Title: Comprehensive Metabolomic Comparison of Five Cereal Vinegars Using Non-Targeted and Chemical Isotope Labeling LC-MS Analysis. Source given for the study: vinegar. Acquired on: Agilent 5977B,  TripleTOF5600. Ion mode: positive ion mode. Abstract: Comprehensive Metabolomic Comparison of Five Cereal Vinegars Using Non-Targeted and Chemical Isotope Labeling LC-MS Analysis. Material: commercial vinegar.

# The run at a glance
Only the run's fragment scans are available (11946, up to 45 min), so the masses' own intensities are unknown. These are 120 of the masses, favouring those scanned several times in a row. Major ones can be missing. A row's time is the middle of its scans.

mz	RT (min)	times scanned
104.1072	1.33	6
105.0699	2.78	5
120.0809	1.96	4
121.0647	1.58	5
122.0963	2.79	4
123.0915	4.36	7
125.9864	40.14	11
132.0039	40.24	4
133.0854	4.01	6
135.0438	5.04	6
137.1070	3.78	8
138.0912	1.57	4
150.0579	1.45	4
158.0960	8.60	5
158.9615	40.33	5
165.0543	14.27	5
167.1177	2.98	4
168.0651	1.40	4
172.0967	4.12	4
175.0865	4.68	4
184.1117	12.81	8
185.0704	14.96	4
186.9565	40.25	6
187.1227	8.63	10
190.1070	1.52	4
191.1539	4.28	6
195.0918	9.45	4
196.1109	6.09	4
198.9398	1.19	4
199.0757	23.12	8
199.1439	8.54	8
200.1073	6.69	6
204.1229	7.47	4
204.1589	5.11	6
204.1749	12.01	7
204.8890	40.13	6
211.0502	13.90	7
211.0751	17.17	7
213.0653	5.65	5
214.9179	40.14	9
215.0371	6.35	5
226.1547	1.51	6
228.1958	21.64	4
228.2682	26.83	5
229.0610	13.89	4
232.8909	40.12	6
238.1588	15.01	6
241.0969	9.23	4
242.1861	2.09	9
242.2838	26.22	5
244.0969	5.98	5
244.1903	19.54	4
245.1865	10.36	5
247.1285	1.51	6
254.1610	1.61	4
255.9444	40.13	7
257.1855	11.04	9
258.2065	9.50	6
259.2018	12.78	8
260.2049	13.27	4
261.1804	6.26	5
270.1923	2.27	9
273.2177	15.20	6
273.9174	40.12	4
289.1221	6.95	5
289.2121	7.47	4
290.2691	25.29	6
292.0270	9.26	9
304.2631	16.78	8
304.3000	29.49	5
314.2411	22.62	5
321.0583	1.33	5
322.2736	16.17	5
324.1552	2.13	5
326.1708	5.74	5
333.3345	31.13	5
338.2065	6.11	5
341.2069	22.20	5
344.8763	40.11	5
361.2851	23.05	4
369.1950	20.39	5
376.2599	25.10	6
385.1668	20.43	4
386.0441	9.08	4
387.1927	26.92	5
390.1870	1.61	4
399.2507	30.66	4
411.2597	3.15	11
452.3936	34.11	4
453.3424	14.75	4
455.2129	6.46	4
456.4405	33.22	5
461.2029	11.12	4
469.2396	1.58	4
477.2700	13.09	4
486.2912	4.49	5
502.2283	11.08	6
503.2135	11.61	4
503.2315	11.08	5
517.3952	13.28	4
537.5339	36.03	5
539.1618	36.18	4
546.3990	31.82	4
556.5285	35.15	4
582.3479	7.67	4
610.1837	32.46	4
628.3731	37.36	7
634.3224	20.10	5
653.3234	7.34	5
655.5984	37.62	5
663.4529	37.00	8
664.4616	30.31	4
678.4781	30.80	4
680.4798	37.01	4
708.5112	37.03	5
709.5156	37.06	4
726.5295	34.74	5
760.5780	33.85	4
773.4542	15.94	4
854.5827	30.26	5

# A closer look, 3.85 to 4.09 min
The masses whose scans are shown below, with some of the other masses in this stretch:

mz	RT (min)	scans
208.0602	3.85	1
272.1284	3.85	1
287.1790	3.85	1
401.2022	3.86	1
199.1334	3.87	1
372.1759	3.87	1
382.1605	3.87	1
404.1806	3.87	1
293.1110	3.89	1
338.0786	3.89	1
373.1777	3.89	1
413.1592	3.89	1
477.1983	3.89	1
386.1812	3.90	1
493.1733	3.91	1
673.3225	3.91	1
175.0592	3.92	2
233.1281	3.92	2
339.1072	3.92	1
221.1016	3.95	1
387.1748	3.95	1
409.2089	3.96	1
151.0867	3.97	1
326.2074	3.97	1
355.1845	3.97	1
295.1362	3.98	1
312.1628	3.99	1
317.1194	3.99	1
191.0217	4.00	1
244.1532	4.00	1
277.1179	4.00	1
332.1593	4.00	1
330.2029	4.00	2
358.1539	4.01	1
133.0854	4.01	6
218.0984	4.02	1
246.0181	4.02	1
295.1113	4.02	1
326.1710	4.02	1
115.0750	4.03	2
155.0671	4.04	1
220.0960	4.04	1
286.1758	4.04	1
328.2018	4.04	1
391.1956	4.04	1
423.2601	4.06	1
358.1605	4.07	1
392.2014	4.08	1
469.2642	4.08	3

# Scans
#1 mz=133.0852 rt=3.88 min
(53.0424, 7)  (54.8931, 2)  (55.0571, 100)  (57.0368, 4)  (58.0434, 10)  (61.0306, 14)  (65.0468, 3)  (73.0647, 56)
Ion C6H13O3+, likely [M+H]+ of C6H12O3; structure open. Some main peaks are unassigned, so the spectrum may be mixed.

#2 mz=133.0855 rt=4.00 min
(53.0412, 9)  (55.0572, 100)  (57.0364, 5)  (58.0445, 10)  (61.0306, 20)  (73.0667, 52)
Ion formula C6H13O3+; adduct and structure open. Possibly formed in the source. Some main peaks are unassigned, so the spectrum may be mixed.

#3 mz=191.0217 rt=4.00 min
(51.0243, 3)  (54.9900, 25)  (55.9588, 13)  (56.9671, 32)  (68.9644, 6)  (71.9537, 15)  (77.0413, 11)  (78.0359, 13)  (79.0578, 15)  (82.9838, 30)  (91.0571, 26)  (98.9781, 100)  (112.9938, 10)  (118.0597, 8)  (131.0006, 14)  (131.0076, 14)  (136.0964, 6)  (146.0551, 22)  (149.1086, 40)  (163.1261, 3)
Likely inorganic or metal-containing ion. A better scan would help confirm this. Confidence 0.73.

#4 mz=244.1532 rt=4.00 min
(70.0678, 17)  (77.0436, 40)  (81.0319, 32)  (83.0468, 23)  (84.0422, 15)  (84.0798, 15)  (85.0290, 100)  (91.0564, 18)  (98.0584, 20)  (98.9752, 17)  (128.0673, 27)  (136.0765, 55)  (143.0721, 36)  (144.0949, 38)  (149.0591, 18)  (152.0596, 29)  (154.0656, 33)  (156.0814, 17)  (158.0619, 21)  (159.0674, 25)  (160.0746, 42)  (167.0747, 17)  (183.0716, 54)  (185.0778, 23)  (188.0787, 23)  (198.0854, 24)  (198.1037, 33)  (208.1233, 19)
Tentative composition C12H22NO4+. A better scan would help confirm this.

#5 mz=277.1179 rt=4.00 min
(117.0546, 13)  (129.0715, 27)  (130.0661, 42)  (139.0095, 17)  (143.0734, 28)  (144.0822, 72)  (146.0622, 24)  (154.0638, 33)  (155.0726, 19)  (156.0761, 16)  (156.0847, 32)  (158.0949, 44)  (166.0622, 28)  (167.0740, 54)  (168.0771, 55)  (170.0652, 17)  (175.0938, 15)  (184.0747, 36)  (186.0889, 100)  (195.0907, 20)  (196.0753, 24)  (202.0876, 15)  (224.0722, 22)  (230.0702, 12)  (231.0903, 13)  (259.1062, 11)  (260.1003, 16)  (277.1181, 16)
Mass differences fit C2H5NO2 to 202.0876. Low-mass fragments fit 144.0822 C10H10N+, 130.0661 C9H8N+, 117.0546 C5H9O3+. Commonly read as 130.0661 (indole methylene), though other structures fit.

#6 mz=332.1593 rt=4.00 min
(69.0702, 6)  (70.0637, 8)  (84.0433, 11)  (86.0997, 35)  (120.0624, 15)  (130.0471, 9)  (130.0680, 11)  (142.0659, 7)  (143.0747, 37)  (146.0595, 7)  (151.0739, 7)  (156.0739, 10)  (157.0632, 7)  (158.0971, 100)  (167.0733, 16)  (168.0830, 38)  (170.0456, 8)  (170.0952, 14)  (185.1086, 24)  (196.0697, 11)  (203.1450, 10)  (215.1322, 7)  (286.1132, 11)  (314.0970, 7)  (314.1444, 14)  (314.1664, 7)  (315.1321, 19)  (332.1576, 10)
Ion formula C17H22N3O4+; adduct and structure open. A better scan would help confirm this.

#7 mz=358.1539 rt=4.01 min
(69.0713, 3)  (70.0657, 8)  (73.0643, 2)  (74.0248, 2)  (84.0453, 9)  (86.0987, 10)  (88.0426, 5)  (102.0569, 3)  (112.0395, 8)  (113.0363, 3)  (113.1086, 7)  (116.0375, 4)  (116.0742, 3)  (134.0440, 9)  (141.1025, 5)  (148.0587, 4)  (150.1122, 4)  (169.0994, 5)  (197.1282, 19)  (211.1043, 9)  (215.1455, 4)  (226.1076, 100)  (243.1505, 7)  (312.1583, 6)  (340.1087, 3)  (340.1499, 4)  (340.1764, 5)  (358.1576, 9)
Low-mass fragments fit 113.1086 C6H13N2+, 112.0395 C5H6NO2+, 84.0453 C4H6NO+, 70.0657 C4H8N+.

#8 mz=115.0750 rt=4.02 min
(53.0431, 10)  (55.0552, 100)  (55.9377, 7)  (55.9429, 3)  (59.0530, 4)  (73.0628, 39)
Ion formula C6H11O2+; adduct and structure open. Another ion of the same compound would help confirm this. Confidence 0.95.
Peaks: 55.0552 C4H7+ (C2H4O2 lost)

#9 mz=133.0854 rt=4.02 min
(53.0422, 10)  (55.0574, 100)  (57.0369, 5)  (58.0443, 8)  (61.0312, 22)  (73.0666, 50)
Ion formula C6H13O3+; adduct and structure open. Possibly formed in the source. Some main peaks are unassigned, so the spectrum may be mixed.

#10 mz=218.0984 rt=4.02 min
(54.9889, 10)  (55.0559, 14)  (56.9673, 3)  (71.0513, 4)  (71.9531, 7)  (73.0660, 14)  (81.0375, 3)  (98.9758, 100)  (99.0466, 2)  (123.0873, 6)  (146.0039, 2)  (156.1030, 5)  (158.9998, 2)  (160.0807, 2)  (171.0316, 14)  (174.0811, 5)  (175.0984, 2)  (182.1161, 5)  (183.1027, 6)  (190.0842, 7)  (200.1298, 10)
Low-mass fragments fit 156.1030 C8H14NO2+, 73.0660 C4H9O+.

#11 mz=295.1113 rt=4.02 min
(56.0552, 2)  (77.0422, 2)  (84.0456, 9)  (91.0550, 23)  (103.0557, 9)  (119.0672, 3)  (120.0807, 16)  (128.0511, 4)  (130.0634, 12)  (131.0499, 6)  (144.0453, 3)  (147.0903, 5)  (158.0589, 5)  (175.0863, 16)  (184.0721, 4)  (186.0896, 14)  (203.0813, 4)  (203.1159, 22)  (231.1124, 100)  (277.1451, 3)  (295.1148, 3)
Ion C14H19N2O3S+, likely [M+H]+ of C14H18N2O3S; structure open. Confidence 0.98.
Peaks: 84.0456 C4H6NO+ | 91.0550 C7H7+ | 120.0807 C8H10N+ | 131.0499 C9H7O+ | 175.0863 C10H11N2O+ | 203.0813 C11H11N2O2+ (C3H8OS lost) | 231.1124 C13H15N2O2+ (CH4OS lost) | 295.1148 precursor

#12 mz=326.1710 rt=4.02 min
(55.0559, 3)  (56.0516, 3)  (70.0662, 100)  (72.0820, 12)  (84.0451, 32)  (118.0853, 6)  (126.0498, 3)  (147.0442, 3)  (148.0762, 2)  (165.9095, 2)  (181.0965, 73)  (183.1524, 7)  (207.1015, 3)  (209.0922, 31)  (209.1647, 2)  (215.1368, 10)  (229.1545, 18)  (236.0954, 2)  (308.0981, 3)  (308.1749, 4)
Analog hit: PyroGlu-Pro-Lys | NCCCCC(NC(=O)C1CCCN1C(=O)C1CCC(=O)N1)C(=O)O | [M+H]+ | delta -29.0265 | -CH3N. Ion C15H24N3O5+, neutral C15H23N3O5. The link is tentative.
Peaks: 70.0662 C4H8N+ | 72.0820 C4H10N+ | 84.0451 C4H6NO+ | 181.0965 C9H13N2O2+ | 209.0922 C10H13N2O3+

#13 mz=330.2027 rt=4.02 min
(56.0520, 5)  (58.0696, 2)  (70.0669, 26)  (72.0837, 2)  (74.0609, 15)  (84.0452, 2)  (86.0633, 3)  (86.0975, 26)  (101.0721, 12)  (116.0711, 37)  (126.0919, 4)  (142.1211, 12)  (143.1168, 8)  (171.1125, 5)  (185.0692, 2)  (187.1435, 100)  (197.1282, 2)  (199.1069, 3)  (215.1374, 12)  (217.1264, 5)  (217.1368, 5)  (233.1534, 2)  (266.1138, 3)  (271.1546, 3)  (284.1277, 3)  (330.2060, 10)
Ion C15H28N3O5+, likely [M+H]+ of C15H27N3O5; structure open. Confidence 0.96.
Structure candidates for C15H27N3O5 [M+H]+, most likely first: Thr-Ile-Pro, CCC(C)C(NC(=O)C(N)C(C)O)C(=O)N1CCCC1C(=O)O 0.17 | Thr-Leu-Pro, CC(C)CC(NC(=O)C(N)C(C)O)C(=O)N1CCCC1C(=O)O 0.09 | something else 0.74
Peaks: 74.0609 C3H8NO+ | 86.0975 C5H12N+ | 101.0721 C4H9N2O+ | 116.0711 C5H10NO2+ | 171.1125 C8H15N2O2+ | 187.1435 C9H19N2O2+ | 330.2060 precursor

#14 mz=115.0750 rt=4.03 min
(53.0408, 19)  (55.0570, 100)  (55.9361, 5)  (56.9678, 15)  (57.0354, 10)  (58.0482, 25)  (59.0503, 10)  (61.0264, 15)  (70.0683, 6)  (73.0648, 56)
Ion formula C6H11O2+; adduct and structure open. A better scan would help confirm this. Some main peaks are unassigned, so the spectrum may be mixed.

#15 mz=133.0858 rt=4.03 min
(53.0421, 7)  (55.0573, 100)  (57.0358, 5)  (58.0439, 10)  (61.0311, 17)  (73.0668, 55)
Ion formula C6H13O3+; adduct and structure open. Possibly formed in the source. Some main peaks are unassigned, so the spectrum may be mixed.

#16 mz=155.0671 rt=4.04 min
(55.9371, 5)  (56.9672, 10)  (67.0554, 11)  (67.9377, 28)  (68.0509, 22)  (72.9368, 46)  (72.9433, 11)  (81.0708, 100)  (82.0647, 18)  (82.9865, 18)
Elutes with scan 1, and the two masses fit one molecule, C6H12O3, as [M+H]+ there and [M+Na]+ here. So this ion is probably C6H12NaO3+.

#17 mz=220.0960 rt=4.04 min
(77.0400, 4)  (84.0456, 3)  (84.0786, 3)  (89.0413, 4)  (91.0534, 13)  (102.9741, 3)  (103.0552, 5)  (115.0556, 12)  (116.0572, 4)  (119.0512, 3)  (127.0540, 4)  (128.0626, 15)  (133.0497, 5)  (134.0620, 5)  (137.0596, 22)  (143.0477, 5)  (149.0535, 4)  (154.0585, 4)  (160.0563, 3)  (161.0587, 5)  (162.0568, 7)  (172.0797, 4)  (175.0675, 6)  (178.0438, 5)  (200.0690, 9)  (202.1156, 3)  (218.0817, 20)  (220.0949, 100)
Candidate ion formulas, none certain: C12H14NO3+, score 0.83. Under C12H14NO3+: peaks explained: 137.0596 C8H9O2+, 127.0540 C10H7+, 115.0556 C9H7+, 103.0552 C8H7+, 91.0534 C7H7+, 84.0456 C4H6NO+. Mass differences fit C5H7NO3 to 91.0534.

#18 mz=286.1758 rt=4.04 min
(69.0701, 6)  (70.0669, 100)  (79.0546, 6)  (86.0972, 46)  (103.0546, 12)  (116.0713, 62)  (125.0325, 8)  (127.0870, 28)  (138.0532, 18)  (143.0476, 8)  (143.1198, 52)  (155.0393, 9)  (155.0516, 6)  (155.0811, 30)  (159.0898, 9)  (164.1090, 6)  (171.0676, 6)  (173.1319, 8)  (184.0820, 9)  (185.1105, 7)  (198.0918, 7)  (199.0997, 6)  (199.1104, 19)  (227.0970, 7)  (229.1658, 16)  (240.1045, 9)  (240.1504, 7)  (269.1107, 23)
Ion formula C13H24N3O4+; adduct and structure open. A better scan would help confirm this.

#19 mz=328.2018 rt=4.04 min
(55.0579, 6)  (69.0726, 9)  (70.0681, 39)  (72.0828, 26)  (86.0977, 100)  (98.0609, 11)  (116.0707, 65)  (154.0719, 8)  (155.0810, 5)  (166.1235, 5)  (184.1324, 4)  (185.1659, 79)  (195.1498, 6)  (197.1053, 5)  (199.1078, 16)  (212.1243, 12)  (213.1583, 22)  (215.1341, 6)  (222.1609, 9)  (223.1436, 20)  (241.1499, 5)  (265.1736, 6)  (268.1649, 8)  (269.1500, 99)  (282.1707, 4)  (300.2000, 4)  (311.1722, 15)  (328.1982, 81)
Low-mass fragments fit 116.0707 C5H10NO2+, 98.0609 C5H8NO+, 86.0977 C5H12N+. Commonly read as 86.0977 (leucine or isoleucine immonium), though other structures fit.

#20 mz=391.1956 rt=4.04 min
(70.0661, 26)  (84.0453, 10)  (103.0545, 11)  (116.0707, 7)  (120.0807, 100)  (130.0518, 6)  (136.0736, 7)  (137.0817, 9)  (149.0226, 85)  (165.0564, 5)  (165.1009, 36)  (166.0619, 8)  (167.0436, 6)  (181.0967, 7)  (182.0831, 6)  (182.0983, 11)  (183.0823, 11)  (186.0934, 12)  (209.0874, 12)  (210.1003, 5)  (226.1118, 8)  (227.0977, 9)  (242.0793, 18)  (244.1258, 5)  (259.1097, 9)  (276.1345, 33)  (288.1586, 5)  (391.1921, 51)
Low-mass fragments fit 120.0807 C8H10N+, 116.0707 C5H10NO2+, 103.0545 C8H7+, 84.0453 C4H6NO+, 70.0661 C4H8N+. Commonly read as 120.0807 (phenylalanine immonium), 70.0661 (proline immonium), though other structures fit.

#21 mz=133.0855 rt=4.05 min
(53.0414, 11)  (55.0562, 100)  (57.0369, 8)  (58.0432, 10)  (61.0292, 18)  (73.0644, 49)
Ion formula C6H13O3+; adduct and structure open. Possibly formed in the source. Some main peaks are unassigned, so the spectrum may be mixed.

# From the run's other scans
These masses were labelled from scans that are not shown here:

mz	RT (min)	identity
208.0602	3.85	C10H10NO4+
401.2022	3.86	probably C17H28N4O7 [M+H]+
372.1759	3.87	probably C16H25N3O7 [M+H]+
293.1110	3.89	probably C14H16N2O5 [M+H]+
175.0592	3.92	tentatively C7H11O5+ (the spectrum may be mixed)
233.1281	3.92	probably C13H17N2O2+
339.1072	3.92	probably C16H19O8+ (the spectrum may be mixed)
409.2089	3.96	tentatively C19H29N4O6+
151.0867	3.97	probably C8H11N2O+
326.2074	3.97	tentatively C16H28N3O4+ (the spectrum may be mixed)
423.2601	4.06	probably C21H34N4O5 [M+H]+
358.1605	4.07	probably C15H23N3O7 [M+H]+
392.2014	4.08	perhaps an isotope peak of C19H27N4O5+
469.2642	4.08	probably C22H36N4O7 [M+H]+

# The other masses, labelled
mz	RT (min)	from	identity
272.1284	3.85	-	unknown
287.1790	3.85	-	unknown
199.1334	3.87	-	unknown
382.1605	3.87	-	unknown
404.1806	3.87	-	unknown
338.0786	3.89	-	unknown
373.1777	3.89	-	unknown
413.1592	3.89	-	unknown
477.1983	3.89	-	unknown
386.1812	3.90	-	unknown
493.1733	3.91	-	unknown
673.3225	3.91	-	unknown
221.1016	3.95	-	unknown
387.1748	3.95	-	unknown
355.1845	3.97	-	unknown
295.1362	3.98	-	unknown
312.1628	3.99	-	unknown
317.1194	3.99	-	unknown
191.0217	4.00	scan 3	probably an inorganic or metal-containing ion
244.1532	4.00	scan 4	tentatively C12H22NO4+
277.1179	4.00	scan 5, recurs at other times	unknown (perhaps background, or a peak's tail)
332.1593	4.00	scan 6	probably C17H22N3O4+
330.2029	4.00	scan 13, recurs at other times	probably C15H27N3O5 [M+H]+ (perhaps background, or a peak's tail)
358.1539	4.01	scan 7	unknown
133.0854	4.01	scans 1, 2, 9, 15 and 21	probably C6H12O3 [M+H]+ (the spectrum may be mixed)
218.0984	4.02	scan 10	unknown
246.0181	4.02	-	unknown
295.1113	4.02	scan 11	probably C14H18N2O3S [M+H]+
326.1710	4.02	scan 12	probably C15H23N3O5 [M+H]+
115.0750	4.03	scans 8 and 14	probably C6H11O2+
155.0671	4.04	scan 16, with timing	probably [M+Na]+ of the molecule that gives 133.0854 (C6H12O3)
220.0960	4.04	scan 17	unknown
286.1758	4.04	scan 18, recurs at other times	probably C13H24N3O4+ (perhaps background, or a peak's tail)
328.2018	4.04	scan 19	unknown
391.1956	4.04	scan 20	unknown

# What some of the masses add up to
- At 4.01 min, 2 masses probably come from one molecule, C6H12O3: 133.0854 [M+H]+ and 155.0671 [M+Na]+.